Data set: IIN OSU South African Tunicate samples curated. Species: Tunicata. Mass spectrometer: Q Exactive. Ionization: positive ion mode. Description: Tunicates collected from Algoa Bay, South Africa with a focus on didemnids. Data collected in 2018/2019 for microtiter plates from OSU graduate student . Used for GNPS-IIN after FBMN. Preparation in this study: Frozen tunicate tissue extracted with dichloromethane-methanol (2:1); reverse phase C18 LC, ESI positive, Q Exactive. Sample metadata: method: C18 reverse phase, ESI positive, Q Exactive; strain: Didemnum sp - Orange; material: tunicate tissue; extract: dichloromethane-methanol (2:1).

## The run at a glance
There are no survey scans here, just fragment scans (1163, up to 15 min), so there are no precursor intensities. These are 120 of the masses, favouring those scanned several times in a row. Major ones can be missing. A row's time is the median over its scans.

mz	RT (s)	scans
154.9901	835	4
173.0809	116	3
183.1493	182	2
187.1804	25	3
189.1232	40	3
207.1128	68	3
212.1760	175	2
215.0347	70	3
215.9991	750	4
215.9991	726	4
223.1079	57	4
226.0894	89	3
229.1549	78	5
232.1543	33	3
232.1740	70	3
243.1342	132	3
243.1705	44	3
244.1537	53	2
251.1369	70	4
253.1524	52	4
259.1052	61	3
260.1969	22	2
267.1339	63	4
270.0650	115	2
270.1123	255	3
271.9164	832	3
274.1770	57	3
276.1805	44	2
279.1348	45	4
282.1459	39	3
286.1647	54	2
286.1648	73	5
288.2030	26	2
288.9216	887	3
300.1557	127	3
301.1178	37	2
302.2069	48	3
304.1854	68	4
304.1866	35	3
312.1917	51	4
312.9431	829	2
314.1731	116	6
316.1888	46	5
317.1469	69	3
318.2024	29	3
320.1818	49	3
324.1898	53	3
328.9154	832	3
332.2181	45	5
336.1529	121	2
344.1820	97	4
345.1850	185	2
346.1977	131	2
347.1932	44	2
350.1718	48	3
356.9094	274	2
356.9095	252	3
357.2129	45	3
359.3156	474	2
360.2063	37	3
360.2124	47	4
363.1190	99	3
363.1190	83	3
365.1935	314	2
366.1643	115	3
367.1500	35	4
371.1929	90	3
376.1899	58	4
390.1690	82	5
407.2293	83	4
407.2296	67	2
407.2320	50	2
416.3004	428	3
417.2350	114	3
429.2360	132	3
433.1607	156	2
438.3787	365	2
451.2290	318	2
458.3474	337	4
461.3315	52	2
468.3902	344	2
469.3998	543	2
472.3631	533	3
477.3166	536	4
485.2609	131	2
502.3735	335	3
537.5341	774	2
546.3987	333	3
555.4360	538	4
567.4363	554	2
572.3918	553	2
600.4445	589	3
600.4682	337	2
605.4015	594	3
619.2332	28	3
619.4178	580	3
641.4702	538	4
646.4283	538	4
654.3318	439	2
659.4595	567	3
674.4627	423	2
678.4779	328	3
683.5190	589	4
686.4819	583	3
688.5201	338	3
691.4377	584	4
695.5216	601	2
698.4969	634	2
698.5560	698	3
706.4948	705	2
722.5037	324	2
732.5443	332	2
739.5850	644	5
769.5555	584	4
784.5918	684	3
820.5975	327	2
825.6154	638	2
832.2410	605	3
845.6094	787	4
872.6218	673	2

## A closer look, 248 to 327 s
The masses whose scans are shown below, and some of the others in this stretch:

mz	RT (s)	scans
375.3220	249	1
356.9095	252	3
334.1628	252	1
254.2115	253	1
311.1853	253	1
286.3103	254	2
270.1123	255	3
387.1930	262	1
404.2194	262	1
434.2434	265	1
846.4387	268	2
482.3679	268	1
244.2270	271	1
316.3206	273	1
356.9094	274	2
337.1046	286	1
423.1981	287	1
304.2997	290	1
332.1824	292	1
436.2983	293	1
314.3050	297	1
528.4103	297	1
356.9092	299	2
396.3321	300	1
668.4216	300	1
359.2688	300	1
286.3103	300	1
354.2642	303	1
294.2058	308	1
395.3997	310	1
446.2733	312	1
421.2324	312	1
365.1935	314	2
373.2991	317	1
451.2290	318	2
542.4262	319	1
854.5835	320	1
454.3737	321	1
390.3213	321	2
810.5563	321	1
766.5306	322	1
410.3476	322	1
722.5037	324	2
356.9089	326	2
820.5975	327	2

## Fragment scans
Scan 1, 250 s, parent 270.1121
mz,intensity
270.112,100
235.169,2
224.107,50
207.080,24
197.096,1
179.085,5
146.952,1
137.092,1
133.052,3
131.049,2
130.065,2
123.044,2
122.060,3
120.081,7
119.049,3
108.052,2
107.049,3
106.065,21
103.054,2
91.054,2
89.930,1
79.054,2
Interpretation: [M+H]+ of C16H15NO3; a weak lead is O=C(O)C(Cc1ccccc1)N=Cc1ccccc1O or something close to it. Likely class: Carboxylic acids and derivatives.
Candidates for C16H15NO3 [M+H]+, with the chance of each:
- O=C(O)C(Cc1ccccc1)N=Cc1ccccc1O: 0.39
- O=C(O)C(Cc1ccccc1)N=Cc1ccc(O)cc1: 0.04
- none of these: 0.57
Peak assignments:
- 103.054 C8H7+
- 106.065 C7H8N+
- 107.049 C7H7O+
- 119.049 C8H7O+
- 120.081 C8H10N+
- 122.060 C7H8NO+
- 123.044 C7H7O2+
- 130.065 C9H8N+
- 131.049 C9H7O+
- 179.085 C14H11+
- 207.080 C15H11O+
- 224.107 C15H14NO+
- 270.112 C16H16NO3+ precursor

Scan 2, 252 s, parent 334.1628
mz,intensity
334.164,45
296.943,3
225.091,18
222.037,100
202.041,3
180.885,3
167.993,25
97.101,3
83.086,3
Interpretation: Ion formula probably C16H25NNaO5+.
Peak assignments:
- 222.037 C8H9NNaO5+
- 225.091 C15H13O2+
- 334.164 C16H25NNaO5+ precursor

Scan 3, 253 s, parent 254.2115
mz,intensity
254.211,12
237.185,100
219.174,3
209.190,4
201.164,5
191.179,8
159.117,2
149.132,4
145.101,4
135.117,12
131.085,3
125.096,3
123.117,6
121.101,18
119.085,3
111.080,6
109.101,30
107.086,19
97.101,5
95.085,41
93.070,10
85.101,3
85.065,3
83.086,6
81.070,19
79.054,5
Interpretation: Composition C15H28NO2+; not identified further.
Peak assignments:
- 79.054 C6H7+
- 81.070 C6H9+
- 83.086 C6H11+
- 93.070 C7H9+
- 95.085 C7H11+
- 97.101 C7H13+
- 107.086 C8H11+
- 109.101 C8H13+
- 111.080 C7H11O+
- 121.101 C9H13+
- 123.117 C9H15+
- 135.117 C10H15+
- 191.179 C14H23+
- 201.164 C15H21+
- 209.190 C14H25O+
- 237.185 C15H25O2+
- 254.211 C15H28NO2+ precursor

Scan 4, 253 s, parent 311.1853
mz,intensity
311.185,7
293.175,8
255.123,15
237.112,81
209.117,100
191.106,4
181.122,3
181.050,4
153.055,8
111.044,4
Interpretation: Ion C17H27O5+, likely [M+H]+ of C17H26O5; structure open.
Peak assignments:
- 153.055 C8H9O3+
- 181.050 C9H9O4+
- 191.106 C12H15O2+
- 209.117 C12H17O3+
- 237.112 C13H17O4+
- 255.123 C13H19O5+
- 293.175 C17H25O4+
- 311.185 C17H27O5+ precursor

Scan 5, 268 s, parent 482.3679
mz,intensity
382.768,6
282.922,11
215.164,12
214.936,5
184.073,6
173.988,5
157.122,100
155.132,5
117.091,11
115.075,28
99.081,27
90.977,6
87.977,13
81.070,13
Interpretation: Ion C24H52NO8+, likely [M+NH4]+ of C24H48O8; structure open.
Candidates for C24H48O8 [M+NH4]+, with the chance of each:
- C=CCOCC(C)OCC(C)OCC(C)OCC(C)OCC(C)OCC(C)OCC(C)O (in silico): 0.16
- 1,5,9,13,17,21,25,29-octaoxacyclodotriacontane, C1COCCCOCCCOCCCOCCCOCCCOCCCOCCCOC1: 0.05
- CCC(C)(C)C(=O)OCCCOCCCOCCCOCCCOCCCOCCCO: 0.05
- none of these: 0.74
Peak assignments:
- 81.070 C6H9+
- 99.081 C6H11O+
- 115.075 C6H11O2+
- 117.091 C6H13O2+
- 157.122 C9H17O2+
- 215.164 C12H23O3+

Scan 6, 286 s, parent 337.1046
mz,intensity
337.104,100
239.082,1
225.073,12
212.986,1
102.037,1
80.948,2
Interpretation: Ion formula probably C18H18NaO5+.

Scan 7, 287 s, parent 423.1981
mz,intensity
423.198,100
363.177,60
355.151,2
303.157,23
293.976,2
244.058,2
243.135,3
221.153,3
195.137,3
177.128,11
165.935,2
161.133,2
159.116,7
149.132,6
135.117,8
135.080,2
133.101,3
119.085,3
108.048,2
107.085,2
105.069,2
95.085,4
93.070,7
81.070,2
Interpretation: Ion formula probably C20H32NaO8+.
Peak assignments:
- 93.070 C7H9+
- 95.085 C7H11+
- 119.085 C9H11+
- 133.101 C10H13+
- 135.117 C10H15+
- 149.132 C11H17+
- 159.116 C12H15+
- 177.128 C12H17O+
- 195.137 C12H19O2+
- 221.153 C14H21O2+
- 243.135 C14H20NaO2+
- 303.157 C16H24NaO4+
- 363.177 C18H28NaO6+
- 423.198 C20H32NaO8+ precursor

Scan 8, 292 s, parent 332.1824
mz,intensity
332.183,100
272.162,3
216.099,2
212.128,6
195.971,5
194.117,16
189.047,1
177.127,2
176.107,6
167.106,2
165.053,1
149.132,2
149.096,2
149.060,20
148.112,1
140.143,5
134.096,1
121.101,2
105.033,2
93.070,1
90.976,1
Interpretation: [M+Na]+ of C17H27NO4; probably CC(=O)OCCc1ccc(OCC(O)CNC(C)(C)C)cc1 or a near isomer.
Candidates for C17H27NO4 [M+Na]+, with the chance of each:
- CC(=O)OCCc1ccc(OCC(O)CNC(C)(C)C)cc1: 0.50
- none of these: 0.50
Peak assignments:
- 93.070 C7H9+
- 105.033 C7H5O+
- 121.101 C9H13+
- 134.096 C9H12N+
- 140.143 C9H18N+
- 148.112 C10H14N+
- 149.060 C9H9O2+
- 149.096 C10H13O+
- 149.132 C11H17+
- 165.053 C7H10NaO3+
- 167.106 C10H15O2+
- 176.107 C11H14NO+
- 177.127 C12H17O+
- 194.117 C11H16NO2+
- 212.128 C11H18NO3+
- 216.099 C11H15NNaO2+
- 272.162 C15H23NNaO2+
- 332.183 C17H27NNaO4+ precursor

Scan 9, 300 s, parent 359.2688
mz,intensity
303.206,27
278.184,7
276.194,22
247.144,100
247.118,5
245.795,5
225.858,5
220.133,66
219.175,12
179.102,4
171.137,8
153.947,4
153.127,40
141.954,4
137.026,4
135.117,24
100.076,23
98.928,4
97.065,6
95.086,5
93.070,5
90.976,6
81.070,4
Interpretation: Precursor loses C4H8 to 303.206. Low-mass fragments fit 135.117 C10H15+, 97.065 C6H9O+, 95.086 C7H11+, 93.070 C7H9+. Formula candidates: C22H35N2O2+, score 0.42. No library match.

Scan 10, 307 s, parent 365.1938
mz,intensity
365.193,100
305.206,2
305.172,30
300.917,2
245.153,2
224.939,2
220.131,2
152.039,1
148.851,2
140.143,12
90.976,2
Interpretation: Ion C18H30NaO6+, likely [M+Na]+ of C18H30O6; structure open. Another ion of the same compound would help confirm this.
Peak assignments:
- 245.153 C16H21O2+
- 305.172 C16H26NaO4+
- 365.193 C18H30NaO6+ precursor

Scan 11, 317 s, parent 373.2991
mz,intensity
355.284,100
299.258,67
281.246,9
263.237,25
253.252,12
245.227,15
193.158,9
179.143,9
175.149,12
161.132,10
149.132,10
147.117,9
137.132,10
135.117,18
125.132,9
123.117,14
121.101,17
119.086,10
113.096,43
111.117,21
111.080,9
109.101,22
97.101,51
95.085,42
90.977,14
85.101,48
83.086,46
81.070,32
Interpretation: Low-mass fragments fit 161.132 C12H17+, 149.132 C11H17+, 147.117 C11H15+, 137.132 C10H17+, 135.117 C10H15+, 125.132 C9H17+, 123.117 C9H15+, 121.101 C9H13+, 119.086 C9H11+, 111.117 C8H15+, 109.101 C8H13+, 97.101 C7H13+, 95.085 C7H11+, 85.101 C6H13+, 83.086 C6H11+, 81.070 C6H9+. No formula scored well. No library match.

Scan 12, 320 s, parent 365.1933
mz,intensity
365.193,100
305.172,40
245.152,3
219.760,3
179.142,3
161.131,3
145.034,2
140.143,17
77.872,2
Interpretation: Ion C18H30NaO6+, likely [M+Na]+ of C18H30O6; structure open.
Peak assignments:
- 179.142 C12H19O+
- 305.172 C16H26NaO4+
- 365.193 C18H30NaO6+ precursor

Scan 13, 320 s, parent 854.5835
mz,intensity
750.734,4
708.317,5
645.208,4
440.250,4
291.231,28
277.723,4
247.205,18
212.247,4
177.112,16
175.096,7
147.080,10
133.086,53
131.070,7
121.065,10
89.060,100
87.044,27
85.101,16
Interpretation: [M+NH4]+ of C43H80O15; a weak lead is CCCCCCCCCc1ccc(OCCOCCOCCOCCOCCOCCOCCOCCOCCOCCOCCOCCOCCOCCO)cc1 or something close to it.
Candidates for C43H80O15 [M+NH4]+, with the chance of each:
- CCCCCCCCCc1ccc(OCCOCCOCCOCCOCCOCCOCCOCCOCCOCCOCCOCCOCCOCCO)cc1: 0.33
- CCC(C)CCC(CC)c1ccc(OCCOCCOCCOCCOCCOCCOCCOCCOCCOCCOCCOCCOCCOCCO)cc1: 0.06
- CCCCCCC(C)(C)c1ccc(OCCOCCOCCOCCOCCOCCOCCOCCOCCOCCOCCOCCOCCOCCO)cc1: 0.04
- none of these: 0.57
Peak assignments:
- 85.101 C6H13+
- 87.044 C4H7O2+
- 89.060 C4H9O2+
- 121.065 C8H9O+
- 131.070 C6H11O3+
- 133.086 C6H13O3+
- 147.080 C10H11O+
- 175.096 C8H15O4+
- 177.112 C8H17O4+
- 247.205 C17H27O+
- 291.231 C19H31O2+

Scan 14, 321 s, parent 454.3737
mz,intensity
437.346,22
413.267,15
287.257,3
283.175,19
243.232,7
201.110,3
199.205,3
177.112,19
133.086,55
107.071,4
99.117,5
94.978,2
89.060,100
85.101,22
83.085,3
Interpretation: [M+NH4]+ of C23H48O7; a weak lead is CCCCCCCCCCCOCCOCCOCCOCCOCCOCCO or something close to it. Likely class: Organooxygen compounds.
Peak assignments:
- 85.101 C6H13+
- 89.060 C4H9O2+
- 99.117 C7H15+
- 133.086 C6H13O3+
- 177.112 C8H17O4+
- 243.232 C15H31O2+
- 283.175 C12H27O7+
- 437.346 C23H49O7+

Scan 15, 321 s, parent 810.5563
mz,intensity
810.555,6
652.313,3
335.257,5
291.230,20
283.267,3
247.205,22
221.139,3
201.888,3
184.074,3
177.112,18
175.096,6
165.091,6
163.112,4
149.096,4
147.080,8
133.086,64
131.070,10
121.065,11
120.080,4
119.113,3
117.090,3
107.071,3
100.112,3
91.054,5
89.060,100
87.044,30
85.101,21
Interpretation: [M+NH4]+ of C41H76O14; a weak lead is CCCCCCCCCc1ccc(OCCOCCOCCOCCOCCOCCOCCOCCOCCOCCOCCOCCOCCO)cc1 or something close to it.
Candidates for C41H76O14 [M+NH4]+, with the chance of each:
- CCCCCCCCCc1ccc(OCCOCCOCCOCCOCCOCCOCCOCCOCCOCCOCCOCCOCCO)cc1: 0.23
- CCCCCCC(C)(C)c1ccc(OCCOCCOCCOCCOCCOCCOCCOCCOCCOCCOCCOCCOCCO)cc1: 0.05
- CCC(C)CCC(CC)c1ccc(OCCOCCOCCOCCOCCOCCOCCOCCOCCOCCOCCOCCOCCO)cc1: 0.05
- CCCCCC(C)(CC)c1ccc(OCCOCCOCCOCCOCCOCCOCCOCCOCCOCCOCCOCCOCCO)cc1: 0.03
- none of these: 0.64
Peak assignments:
- 85.101 C6H13+
- 87.044 C4H7O2+
- 89.060 C4H9O2+
- 91.054 C7H7+
- 121.065 C8H9O+
- 131.070 C6H11O3+
- 133.086 C6H13O3+
- 147.080 C10H11O+
- 149.096 C10H13O+
- 165.091 C10H13O2+
- 175.096 C8H15O4+
- 177.112 C8H17O4+
- 247.205 C17H27O+
- 291.230 C19H31O2+
- 335.257 C21H35O3+
- 810.555 C41H80NO14+ precursor

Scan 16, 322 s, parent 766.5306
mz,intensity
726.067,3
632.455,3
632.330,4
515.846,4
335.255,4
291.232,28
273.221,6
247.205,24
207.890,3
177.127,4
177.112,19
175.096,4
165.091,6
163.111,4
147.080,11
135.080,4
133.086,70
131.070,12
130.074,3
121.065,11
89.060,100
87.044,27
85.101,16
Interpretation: [M+NH4]+ of C39H72O13; a weak lead is CCCCCCCCCc1ccc(OCCOCCOCCOCCOCCOCCOCCOCCOCCOCCOCCOCCO)cc1 or something close to it.
Candidates for C39H72O13 [M+NH4]+, with the chance of each:
- CCCCCCCCCc1ccc(OCCOCCOCCOCCOCCOCCOCCOCCOCCOCCOCCOCCO)cc1: 0.33
- CCCCCCC(C)(C)c1ccc(OCCOCCOCCOCCOCCOCCOCCOCCOCCOCCOCCOCCO)cc1: 0.04
- none of these: 0.63
Peak assignments:
- 85.101 C6H13+
- 87.044 C4H7O2+
- 89.060 C4H9O2+
- 121.065 C8H9O+
- 131.070 C6H11O3+
- 133.086 C6H13O3+
- 135.080 C9H11O+
- 147.080 C10H11O+
- 165.091 C10H13O2+
- 175.096 C8H15O4+
- 177.112 C8H17O4+
- 177.127 C12H17O+
- 247.205 C17H27O+
- 273.221 C19H29O+
- 291.232 C19H31O2+

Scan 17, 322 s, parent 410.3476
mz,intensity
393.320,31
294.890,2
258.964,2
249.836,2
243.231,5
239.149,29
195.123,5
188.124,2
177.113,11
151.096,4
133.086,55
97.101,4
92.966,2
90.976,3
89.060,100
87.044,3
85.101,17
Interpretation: [M+NH4]+ of C21H44O6; a weak lead is 2-[2-[2-[2-(2-undecoxyethoxy)ethoxy]ethoxy]ethoxy]ethanol, CCCCCCCCCCCOCCOCCOCCOCCOCCO or something close to it. Likely class: Organooxygen compounds.
Peak assignments:
- 85.101 C6H13+
- 195.123 C8H19O5+
- 239.149 C10H23O6+
- 393.320 C21H45O6+

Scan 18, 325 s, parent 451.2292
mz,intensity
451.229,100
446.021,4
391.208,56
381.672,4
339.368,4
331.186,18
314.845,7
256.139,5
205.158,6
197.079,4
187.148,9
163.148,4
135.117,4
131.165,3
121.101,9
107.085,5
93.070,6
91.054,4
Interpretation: Precursor loses C2H4O2 to 391.208. Low-mass fragments fit 163.148 C12H19+, 135.117 C10H15+, 121.101 C9H13+, 107.085 C8H11+, 93.070 C7H9+, 91.054 C7H7+. Formula candidates: C19H35N2O10+, score 0.22. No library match.

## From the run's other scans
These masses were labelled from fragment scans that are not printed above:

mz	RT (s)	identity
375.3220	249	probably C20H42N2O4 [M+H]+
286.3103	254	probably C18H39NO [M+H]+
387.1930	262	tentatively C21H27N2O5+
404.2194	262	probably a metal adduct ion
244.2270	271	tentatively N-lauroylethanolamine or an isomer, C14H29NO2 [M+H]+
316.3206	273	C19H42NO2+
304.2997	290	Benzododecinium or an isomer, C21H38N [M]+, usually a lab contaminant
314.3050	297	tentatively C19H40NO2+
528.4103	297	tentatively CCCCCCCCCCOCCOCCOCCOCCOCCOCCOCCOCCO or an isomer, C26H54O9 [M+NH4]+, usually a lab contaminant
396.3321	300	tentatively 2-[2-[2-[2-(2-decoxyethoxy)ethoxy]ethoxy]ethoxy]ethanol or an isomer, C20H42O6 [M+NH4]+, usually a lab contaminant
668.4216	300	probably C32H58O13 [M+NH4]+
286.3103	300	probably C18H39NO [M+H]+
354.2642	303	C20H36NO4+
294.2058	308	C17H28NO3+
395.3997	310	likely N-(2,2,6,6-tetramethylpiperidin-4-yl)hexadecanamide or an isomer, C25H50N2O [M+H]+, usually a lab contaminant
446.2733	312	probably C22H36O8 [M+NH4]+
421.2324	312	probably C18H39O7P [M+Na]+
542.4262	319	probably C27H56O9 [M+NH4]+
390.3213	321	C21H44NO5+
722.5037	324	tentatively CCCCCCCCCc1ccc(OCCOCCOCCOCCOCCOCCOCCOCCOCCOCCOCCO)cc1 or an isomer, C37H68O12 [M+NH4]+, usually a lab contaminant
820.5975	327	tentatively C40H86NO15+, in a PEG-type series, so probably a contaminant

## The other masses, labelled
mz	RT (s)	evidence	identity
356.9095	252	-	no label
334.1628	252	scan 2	tentatively C16H25NNaO5+
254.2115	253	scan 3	C15H28NO2+
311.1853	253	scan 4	probably C17H26O5 [M+H]+
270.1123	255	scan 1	tentatively O=C(O)C(Cc1ccccc1)N=Cc1ccccc1O or an isomer, C16H15NO3 [M+H]+
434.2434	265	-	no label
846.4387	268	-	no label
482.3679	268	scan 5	probably C24H48O8 [M+NH4]+
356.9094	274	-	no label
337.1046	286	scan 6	tentatively C18H18NaO5+
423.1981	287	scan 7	tentatively C20H32NaO8+
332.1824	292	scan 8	likely CC(=O)OCCc1ccc(OCC(O)CNC(C)(C)C)cc1 or an isomer, C17H27NO4 [M+Na]+
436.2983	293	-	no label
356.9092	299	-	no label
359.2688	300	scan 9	no label
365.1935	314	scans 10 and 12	probably C18H30O6 [M+Na]+
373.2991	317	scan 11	no label
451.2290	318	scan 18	no label
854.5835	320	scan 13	tentatively CCCCCCCCCc1ccc(OCCOCCOCCOCCOCCOCCOCCOCCOCCOCCOCCOCCOCCOCCO)cc1 or an isomer, C43H80O15 [M+NH4]+, usually a lab contaminant
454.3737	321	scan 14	tentatively CCCCCCCCCCCOCCOCCOCCOCCOCCOCCO or an isomer, C23H48O7 [M+NH4]+, usually a lab contaminant
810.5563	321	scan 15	tentatively CCCCCCCCCc1ccc(OCCOCCOCCOCCOCCOCCOCCOCCOCCOCCOCCOCCOCCO)cc1 or an isomer, C41H76O14 [M+NH4]+, usually a lab contaminant
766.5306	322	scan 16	tentatively CCCCCCCCCc1ccc(OCCOCCOCCOCCOCCOCCOCCOCCOCCOCCOCCOCCO)cc1 or an isomer, C39H72O13 [M+NH4]+, usually a lab contaminant
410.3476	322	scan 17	tentatively 2-[2-[2-[2-(2-undecoxyethoxy)ethoxy]ethoxy]ethoxy]ethanol or an isomer, C21H44O6 [M+NH4]+, usually a lab contaminant
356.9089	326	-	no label